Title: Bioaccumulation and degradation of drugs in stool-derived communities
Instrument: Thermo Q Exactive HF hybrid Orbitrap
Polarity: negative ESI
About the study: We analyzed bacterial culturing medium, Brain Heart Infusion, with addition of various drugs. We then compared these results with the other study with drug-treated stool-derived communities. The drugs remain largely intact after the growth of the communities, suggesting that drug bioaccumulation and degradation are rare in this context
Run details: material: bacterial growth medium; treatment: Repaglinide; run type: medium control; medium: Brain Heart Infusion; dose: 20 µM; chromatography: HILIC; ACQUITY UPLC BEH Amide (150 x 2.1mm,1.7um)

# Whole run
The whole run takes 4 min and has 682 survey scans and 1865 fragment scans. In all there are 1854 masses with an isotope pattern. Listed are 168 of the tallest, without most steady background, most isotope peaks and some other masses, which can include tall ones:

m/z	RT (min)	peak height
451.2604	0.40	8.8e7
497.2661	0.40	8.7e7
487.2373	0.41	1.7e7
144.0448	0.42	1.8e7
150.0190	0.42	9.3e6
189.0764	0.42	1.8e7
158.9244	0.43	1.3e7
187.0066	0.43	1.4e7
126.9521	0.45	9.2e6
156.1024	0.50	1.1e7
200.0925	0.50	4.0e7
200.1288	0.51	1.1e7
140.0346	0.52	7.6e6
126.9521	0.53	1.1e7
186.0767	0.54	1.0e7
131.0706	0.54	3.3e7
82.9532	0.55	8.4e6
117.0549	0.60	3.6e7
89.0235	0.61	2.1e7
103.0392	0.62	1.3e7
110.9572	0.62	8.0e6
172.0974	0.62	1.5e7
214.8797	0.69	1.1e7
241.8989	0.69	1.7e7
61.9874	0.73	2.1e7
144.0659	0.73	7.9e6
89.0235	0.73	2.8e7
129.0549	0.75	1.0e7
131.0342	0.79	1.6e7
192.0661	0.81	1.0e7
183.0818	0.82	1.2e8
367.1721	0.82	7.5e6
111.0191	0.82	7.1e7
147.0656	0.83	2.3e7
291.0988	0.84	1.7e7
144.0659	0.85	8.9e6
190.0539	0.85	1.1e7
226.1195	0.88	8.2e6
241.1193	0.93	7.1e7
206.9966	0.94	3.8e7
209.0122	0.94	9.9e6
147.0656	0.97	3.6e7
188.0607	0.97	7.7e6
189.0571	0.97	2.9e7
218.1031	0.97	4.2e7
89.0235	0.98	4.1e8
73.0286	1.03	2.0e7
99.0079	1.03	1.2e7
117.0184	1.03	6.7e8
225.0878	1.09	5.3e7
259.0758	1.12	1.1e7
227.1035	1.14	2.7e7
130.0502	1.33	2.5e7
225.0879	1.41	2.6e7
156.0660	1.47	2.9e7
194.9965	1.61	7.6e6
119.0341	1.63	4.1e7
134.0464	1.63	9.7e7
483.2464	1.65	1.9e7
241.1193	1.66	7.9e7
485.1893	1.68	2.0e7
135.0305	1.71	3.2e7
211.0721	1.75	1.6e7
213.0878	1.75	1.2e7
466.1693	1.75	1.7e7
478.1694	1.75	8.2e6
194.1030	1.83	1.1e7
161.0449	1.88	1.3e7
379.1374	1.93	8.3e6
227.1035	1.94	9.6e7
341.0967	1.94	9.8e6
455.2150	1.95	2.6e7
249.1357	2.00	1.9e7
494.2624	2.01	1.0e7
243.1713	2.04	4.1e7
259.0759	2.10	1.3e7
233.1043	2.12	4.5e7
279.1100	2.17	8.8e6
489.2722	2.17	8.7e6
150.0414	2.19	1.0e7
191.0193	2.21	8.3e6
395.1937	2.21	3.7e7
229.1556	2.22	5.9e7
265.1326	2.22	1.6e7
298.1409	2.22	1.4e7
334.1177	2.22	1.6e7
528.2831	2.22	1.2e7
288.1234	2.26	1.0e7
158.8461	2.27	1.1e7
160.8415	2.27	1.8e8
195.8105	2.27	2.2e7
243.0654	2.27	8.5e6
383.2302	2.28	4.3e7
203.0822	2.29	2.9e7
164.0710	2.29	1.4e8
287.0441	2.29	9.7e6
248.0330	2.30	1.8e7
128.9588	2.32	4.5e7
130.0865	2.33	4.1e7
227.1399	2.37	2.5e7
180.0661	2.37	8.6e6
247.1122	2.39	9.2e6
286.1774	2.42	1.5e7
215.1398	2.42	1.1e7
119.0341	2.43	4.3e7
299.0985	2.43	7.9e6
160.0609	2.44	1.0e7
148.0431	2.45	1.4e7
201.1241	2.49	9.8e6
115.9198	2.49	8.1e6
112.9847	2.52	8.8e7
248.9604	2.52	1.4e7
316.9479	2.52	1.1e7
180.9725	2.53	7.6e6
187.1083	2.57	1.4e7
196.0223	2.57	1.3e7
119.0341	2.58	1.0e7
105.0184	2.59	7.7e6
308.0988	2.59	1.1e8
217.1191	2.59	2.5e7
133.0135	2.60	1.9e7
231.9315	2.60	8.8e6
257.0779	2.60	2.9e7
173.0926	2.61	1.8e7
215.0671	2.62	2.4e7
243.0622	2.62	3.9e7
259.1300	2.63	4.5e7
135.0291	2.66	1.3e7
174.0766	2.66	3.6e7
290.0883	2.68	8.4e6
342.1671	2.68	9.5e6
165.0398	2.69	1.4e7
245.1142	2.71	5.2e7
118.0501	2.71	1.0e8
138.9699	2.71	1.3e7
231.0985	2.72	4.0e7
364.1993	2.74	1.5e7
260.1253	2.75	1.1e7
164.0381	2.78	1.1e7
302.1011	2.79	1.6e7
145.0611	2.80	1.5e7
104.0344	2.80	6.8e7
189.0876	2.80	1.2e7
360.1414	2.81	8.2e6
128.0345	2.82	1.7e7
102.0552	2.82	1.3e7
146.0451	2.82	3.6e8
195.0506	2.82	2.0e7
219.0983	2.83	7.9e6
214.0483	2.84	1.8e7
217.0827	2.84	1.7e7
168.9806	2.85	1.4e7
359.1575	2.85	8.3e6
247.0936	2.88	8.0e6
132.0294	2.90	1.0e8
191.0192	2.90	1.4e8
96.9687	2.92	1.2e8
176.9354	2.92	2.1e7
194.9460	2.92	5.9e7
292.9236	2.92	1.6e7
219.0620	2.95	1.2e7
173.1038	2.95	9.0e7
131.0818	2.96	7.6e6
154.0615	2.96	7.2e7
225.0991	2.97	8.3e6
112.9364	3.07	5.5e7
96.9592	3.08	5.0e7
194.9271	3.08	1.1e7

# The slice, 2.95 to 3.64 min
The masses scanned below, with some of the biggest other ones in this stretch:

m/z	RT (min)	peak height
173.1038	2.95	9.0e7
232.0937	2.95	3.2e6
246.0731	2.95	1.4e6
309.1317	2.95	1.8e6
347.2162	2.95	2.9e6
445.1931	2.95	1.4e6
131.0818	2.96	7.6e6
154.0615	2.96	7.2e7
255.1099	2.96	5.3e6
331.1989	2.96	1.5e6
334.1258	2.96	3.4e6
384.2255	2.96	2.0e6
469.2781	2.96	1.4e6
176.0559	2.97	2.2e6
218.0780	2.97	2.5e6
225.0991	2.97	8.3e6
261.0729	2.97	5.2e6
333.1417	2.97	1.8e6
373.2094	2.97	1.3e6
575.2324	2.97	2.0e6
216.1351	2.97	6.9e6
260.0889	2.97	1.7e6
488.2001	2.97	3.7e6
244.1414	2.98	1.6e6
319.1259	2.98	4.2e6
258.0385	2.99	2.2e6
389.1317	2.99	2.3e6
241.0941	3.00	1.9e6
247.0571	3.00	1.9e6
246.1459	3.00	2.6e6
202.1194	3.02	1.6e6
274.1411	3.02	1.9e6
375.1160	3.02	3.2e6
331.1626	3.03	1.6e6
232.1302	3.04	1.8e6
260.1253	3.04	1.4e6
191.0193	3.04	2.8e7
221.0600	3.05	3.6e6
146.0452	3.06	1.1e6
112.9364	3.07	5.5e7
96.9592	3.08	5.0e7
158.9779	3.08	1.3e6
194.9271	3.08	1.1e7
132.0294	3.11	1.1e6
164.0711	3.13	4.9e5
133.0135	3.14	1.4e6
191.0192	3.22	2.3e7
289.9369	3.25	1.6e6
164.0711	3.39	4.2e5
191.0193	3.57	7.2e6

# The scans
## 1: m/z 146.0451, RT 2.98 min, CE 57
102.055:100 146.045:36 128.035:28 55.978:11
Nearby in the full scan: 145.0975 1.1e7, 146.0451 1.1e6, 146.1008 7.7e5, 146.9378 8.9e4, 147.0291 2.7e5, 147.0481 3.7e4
Ion formula C5H8NO4-; adduct and structure open. May be an in-source fragment. Estimated probability 1.00.
Assigned peaks:
m/z 102.055 C4H8NO2- loss of CO2
m/z 128.035 C5H6NO3- loss of H2O
m/z 146.045 precursor

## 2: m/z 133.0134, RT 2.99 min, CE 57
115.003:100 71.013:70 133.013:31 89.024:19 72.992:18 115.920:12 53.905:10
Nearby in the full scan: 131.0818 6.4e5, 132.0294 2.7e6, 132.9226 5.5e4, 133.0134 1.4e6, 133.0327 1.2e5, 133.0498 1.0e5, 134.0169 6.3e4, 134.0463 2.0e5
Ion formula C4H5O5-; adduct and structure open. Estimated probability 0.92.
Assigned peaks:
m/z 71.013 C3H3O2- loss of CH2O3
m/z 72.992 C2HO3- loss of C2H4O2
m/z 89.024 C3H5O3- loss of CO2
m/z 115.003 C4H3O4- loss of H2O
m/z 133.013 precursor

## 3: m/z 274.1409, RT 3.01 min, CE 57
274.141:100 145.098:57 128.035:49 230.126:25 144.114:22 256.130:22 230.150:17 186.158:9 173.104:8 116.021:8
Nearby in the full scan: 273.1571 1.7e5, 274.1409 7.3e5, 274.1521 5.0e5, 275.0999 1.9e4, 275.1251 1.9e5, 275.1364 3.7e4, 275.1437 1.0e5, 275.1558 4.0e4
Ion C11H20N3O5-, likely [M-H]- of C11H21N3O5; structure open. Estimated probability 0.99.
Chance of each structure for C11H21N3O5 [M-H]-:
lysylglutamic acid, NCCCCC(N)C(=O)NC(CCC(=O)O)C(=O)O, p=48%
H-Glu-Lys-OH, NCCCCC(NC(=O)C(N)CCC(=O)O)C(=O)O, p=6%
none of these, p=46%
Assigned peaks:
m/z 128.035 C5H6NO3-
m/z 144.114 C6H14N3O-
m/z 145.098 C6H13N2O2-
m/z 186.158 C9H20N3O- loss of C2O4
m/z 230.150 C10H20N3O3- loss of CO2
m/z 256.130 C11H18N3O4- loss of H2O
m/z 274.141 precursor

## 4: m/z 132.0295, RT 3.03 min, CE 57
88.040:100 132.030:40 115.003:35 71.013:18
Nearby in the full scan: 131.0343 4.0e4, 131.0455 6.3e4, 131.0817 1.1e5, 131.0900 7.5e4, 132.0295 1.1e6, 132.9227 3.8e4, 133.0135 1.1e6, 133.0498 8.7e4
Ion formula C4H6NO4-; adduct and structure open. May be an in-source fragment. Estimated probability 0.92.
Assigned peaks:
m/z 71.013 C3H3O2- loss of CH3NO2
m/z 88.040 C3H6NO2- loss of CO2
m/z 115.003 C4H3O4- loss of NH3
m/z 132.030 precursor

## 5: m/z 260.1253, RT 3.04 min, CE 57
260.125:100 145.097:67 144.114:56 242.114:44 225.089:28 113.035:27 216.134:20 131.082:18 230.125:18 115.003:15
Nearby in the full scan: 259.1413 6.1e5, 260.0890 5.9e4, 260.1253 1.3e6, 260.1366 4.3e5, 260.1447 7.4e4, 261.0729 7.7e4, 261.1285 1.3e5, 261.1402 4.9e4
Ion C10H18N3O5-, likely [M-H]- of C10H19N3O5; structure open. Estimated probability 0.98.
Assigned peaks:
m/z 113.035 C4H5N2O2-
m/z 115.003 C4H3O4-
m/z 131.082 C5H11N2O2-
m/z 144.114 C6H14N3O-
m/z 145.097 C6H13N2O2-
m/z 216.134 C9H18N3O3- loss of CO2
m/z 242.114 C10H16N3O4- loss of H2O
m/z 260.125 precursor

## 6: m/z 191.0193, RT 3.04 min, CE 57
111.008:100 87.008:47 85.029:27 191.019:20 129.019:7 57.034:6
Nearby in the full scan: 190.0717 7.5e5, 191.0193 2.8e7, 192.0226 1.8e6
Neutral formula C6H8O7 ([M-H]-); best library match Citric acid, SMILES O=C(O)CC(O)(CC(=O)O)C(=O)O.
Assigned peaks:
m/z 57.034 C3H5O-
m/z 85.029 C4H5O2-
m/z 87.008 C3H3O3-
m/z 111.008 C5H3O3- loss of CH4O4
m/z 129.019 C5H5O4- loss of CH2O3
m/z 191.019 precursor

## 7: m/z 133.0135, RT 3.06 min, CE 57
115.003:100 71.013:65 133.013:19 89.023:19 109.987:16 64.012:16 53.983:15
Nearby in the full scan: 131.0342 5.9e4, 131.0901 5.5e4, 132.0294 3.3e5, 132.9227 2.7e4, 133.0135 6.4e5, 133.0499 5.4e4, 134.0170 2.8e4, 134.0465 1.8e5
Ion formula C4H5O5-; adduct and structure open. Estimated probability 0.92.
Assigned peaks:
m/z 71.013 C3H3O2- loss of CH2O3
m/z 89.023 C3H5O3- loss of CO2
m/z 115.003 C4H3O4- loss of H2O
m/z 133.013 precursor

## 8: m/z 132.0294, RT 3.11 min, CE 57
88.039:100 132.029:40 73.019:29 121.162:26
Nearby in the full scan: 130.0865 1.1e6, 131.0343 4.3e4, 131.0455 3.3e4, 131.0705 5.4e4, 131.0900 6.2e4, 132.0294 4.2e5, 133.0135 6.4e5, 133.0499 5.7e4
Ion C4H6NO4-, likely [M-H]- of C4H7NO4; structure open. Estimated probability 0.92.
Chance of each structure for C4H7NO4 [M-H]-:
Aspartic acid, NC(CC(=O)O)C(=O)O, p=36%
Iminodiacetic acid, O=C(O)CNCC(=O)O, p=7%
none of these, p=57%
Assigned peaks:
m/z 88.039 C3H6NO2- loss of CO2
m/z 132.029 precursor

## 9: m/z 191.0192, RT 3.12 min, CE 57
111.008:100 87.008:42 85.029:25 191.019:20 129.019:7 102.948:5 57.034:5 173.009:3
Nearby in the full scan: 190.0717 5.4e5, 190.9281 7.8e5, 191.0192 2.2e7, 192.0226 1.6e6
Citric acid, C6H8O7, [M-H]-, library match (level 2). SMILES O=C(O)CC(O)(CC(=O)O)C(=O)O.
Assigned peaks:
m/z 57.034 C3H5O-
m/z 85.029 C4H5O2-
m/z 87.008 C3H3O3-
m/z 111.008 C5H3O3- loss of CH4O4
m/z 129.019 C5H5O4- loss of CH2O3
m/z 173.009 C6H5O6- loss of H2O
m/z 191.019 precursor

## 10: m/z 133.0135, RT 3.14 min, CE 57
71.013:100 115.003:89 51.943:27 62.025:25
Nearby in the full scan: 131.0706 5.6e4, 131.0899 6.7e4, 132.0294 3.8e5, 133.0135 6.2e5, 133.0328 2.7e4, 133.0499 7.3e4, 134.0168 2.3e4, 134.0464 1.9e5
Ion formula C4H5O5-; adduct and structure open. Estimated probability 1.00.
Assigned peaks:
m/z 71.013 C3H3O2- loss of CH2O3
m/z 115.003 C4H3O4- loss of H2O

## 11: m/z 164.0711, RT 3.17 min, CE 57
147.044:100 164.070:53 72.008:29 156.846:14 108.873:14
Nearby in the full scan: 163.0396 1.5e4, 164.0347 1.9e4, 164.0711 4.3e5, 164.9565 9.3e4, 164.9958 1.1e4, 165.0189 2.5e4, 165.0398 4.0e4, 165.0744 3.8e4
Ion C9H10NO2-, likely [M-H]- of C9H11NO2; structure open. Estimated probability 0.95.
Chance of each structure for C9H11NO2 [M-H]-:
Phenylalanine, NC(Cc1ccccc1)C(=O)O, p=36%
none of these, p=64%
Assigned peaks:
m/z 72.008 C2H2NO2- loss of C7H8
m/z 147.044 C9H7O2- loss of NH3
m/z 164.070 precursor

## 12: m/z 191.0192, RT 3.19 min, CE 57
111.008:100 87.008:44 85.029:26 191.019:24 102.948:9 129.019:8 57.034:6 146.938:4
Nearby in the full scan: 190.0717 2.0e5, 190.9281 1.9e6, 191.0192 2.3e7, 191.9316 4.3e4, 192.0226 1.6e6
Neutral formula C6H8O7 ([M-H]-); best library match Citric acid, SMILES O=C(O)CC(O)(CC(=O)O)C(=O)O.
Assigned peaks:
m/z 57.034 C3H5O-
m/z 85.029 C4H5O2-
m/z 87.008 C3H3O3-
m/z 111.008 C5H3O3- loss of CH4O4
m/z 129.019 C5H5O4- loss of CH2O3
m/z 191.019 precursor

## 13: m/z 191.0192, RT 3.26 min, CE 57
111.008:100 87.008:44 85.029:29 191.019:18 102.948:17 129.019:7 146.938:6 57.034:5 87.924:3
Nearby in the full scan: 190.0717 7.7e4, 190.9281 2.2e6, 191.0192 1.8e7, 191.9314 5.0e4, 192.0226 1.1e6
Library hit: Citric acid; C6H8O7; [M-H]-; O=C(O)CC(O)(CC(=O)O)C(=O)O. Regioisomers cannot be ruled out by MS2.
Assigned peaks:
m/z 57.034 C3H5O-
m/z 85.029 C4H5O2-
m/z 87.008 C3H3O3-
m/z 111.008 C5H3O3- loss of CH4O4
m/z 129.019 C5H5O4- loss of CH2O3
m/z 191.019 precursor

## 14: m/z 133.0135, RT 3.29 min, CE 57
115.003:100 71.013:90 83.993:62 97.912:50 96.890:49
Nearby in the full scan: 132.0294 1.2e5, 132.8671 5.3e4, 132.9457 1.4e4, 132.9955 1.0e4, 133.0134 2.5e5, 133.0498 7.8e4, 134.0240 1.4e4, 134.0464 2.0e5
Ion formula C4H5O5-; adduct and structure open. Estimated probability 0.98.
Assigned peaks:
m/z 71.013 C3H3O2- loss of CH2O3
m/z 115.003 C4H3O4- loss of H2O

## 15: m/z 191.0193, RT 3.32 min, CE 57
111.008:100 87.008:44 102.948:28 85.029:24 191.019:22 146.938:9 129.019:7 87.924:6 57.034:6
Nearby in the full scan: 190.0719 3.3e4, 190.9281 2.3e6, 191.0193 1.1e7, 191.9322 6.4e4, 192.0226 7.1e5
Neutral formula C6H8O7 ([M-H]-); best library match Citric acid, SMILES C(C(=O)O)C(O)(CC(=O)O)C(=O)O.
Assigned peaks:
m/z 57.034 C3H5O-
m/z 85.029 C4H5O2-
m/z 87.008 C3H3O3-
m/z 111.008 C5H3O3- loss of CH4O4
m/z 129.019 C5H5O4- loss of CH2O3
m/z 191.019 precursor

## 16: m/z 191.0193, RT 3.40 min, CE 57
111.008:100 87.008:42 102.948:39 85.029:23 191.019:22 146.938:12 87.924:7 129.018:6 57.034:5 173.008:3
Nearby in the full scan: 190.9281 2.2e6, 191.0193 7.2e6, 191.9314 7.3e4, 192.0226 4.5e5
C6H8O7, seen as [M-H]-. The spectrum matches Citric acid, O=C(O)CC(O)(CC(=O)O)C(=O)O (MSI level 2). No standard was run, so an isomer is possible.
Assigned peaks:
m/z 57.034 C3H5O-
m/z 85.029 C4H5O2-
m/z 87.008 C3H3O3-
m/z 111.008 C5H3O3- loss of CH4O4
m/z 129.018 C5H5O4- loss of CH2O3
m/z 173.008 C6H5O6- loss of H2O
m/z 191.019 precursor

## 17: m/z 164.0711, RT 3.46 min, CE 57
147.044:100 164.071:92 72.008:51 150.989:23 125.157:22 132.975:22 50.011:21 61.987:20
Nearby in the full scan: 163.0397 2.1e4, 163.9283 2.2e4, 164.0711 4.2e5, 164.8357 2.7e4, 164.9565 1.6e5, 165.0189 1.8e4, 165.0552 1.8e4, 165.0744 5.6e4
Ion formula C9H10NO2-; adduct and structure open. Estimated probability 0.98.
Assigned peaks:
m/z 72.008 C2H2NO2- loss of C7H8
m/z 147.044 C9H7O2- loss of NH3
m/z 164.071 precursor

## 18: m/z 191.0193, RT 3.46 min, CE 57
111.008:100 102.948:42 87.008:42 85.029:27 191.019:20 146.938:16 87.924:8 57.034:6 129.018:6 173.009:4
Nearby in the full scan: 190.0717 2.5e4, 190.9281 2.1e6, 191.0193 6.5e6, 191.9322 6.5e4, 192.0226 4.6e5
[M-H]-, C6H8O7, O=C(O)CC(O)(CC(=O)O)C(=O)O, Citric acid [level 2].
Assigned peaks:
m/z 57.034 C3H5O-
m/z 85.029 C4H5O2-
m/z 87.008 C3H3O3-
m/z 111.008 C5H3O3- loss of CH4O4
m/z 129.018 C5H5O4- loss of CH2O3
m/z 173.009 C6H5O6- loss of H2O
m/z 191.019 precursor

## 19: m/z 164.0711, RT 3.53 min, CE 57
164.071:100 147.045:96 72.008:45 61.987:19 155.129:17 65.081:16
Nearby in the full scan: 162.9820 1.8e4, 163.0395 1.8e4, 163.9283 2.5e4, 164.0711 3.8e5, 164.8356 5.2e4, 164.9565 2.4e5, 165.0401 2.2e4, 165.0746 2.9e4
Ion formula C9H10NO2-; adduct and structure open. Estimated probability 0.92.
Assigned peaks:
m/z 72.008 C2H2NO2- loss of C7H8
m/z 147.045 C9H7O2- loss of NH3
m/z 164.071 precursor

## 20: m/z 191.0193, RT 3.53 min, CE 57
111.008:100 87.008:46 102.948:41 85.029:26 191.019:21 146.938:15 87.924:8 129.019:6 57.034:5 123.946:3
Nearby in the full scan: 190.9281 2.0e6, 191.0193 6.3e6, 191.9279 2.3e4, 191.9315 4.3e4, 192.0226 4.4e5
Putatively Citric acid (C6H8O7, [M-H]-): O=C(O)CC(O)(CC(=O)O)C(=O)O.
Assigned peaks:
m/z 57.034 C3H5O-
m/z 85.029 C4H5O2-
m/z 87.008 C3H3O3-
m/z 111.008 C5H3O3- loss of CH4O4
m/z 129.019 C5H5O4- loss of CH2O3
m/z 191.019 precursor

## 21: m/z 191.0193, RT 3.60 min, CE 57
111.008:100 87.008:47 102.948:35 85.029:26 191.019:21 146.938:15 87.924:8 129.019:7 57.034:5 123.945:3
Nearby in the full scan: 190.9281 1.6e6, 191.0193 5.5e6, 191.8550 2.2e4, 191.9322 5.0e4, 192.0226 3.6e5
Citric acid, C6H8O7, [M-H]-, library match (level 2). SMILES O=C(O)CC(O)(CC(=O)O)C(=O)O.
Assigned peaks:
m/z 57.034 C3H5O-
m/z 85.029 C4H5O2-
m/z 87.008 C3H3O3-
m/z 111.008 C5H3O3- loss of CH4O4
m/z 129.019 C5H5O4- loss of CH2O3
m/z 191.019 precursor

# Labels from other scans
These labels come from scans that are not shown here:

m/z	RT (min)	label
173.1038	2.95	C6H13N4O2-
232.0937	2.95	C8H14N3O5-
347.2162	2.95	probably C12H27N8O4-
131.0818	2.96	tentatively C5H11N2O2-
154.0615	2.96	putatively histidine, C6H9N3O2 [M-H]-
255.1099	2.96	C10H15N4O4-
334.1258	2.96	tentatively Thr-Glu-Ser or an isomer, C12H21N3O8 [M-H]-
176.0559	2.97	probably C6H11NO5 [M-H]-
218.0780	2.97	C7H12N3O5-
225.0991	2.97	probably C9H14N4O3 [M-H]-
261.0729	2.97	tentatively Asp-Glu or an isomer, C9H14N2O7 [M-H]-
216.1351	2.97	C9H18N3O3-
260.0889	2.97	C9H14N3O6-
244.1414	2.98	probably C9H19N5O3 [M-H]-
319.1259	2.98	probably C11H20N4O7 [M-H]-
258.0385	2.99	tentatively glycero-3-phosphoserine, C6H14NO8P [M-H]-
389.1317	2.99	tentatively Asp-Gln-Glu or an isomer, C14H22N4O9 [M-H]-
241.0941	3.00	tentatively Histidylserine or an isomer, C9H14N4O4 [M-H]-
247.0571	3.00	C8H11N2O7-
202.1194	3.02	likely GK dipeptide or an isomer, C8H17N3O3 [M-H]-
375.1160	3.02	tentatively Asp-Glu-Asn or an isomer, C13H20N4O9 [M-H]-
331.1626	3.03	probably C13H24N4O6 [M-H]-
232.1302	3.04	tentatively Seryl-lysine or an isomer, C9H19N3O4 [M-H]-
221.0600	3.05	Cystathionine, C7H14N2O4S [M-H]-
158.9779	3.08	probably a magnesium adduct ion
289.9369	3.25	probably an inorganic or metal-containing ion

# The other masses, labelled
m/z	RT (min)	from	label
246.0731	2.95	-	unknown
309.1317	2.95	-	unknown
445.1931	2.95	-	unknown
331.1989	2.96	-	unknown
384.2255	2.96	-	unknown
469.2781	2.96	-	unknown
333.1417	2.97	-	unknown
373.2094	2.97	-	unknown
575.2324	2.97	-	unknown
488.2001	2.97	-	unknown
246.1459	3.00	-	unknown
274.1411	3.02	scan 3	probably C11H21N3O5 [M-H]-
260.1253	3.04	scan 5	probably C10H19N3O5 [M-H]-
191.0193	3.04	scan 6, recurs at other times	putatively Citric acid, C6H8O7 [M-H]- (perhaps background, or a peak's tail)
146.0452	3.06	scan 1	C5H8NO4-
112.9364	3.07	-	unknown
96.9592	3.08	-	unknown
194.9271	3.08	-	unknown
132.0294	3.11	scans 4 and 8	probably C4H7NO4 [M-H]-
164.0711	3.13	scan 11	probably C9H11NO2 [M-H]-
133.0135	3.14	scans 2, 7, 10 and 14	C4H5O5-
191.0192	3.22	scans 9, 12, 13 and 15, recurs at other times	putatively Citric acid, C6H8O7 [M-H]- (perhaps background, or a peak's tail)
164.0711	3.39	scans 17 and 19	C9H10NO2-
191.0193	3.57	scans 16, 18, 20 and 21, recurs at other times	putatively Citric acid, C6H8O7 [M-H]- (perhaps background, or a peak's tail)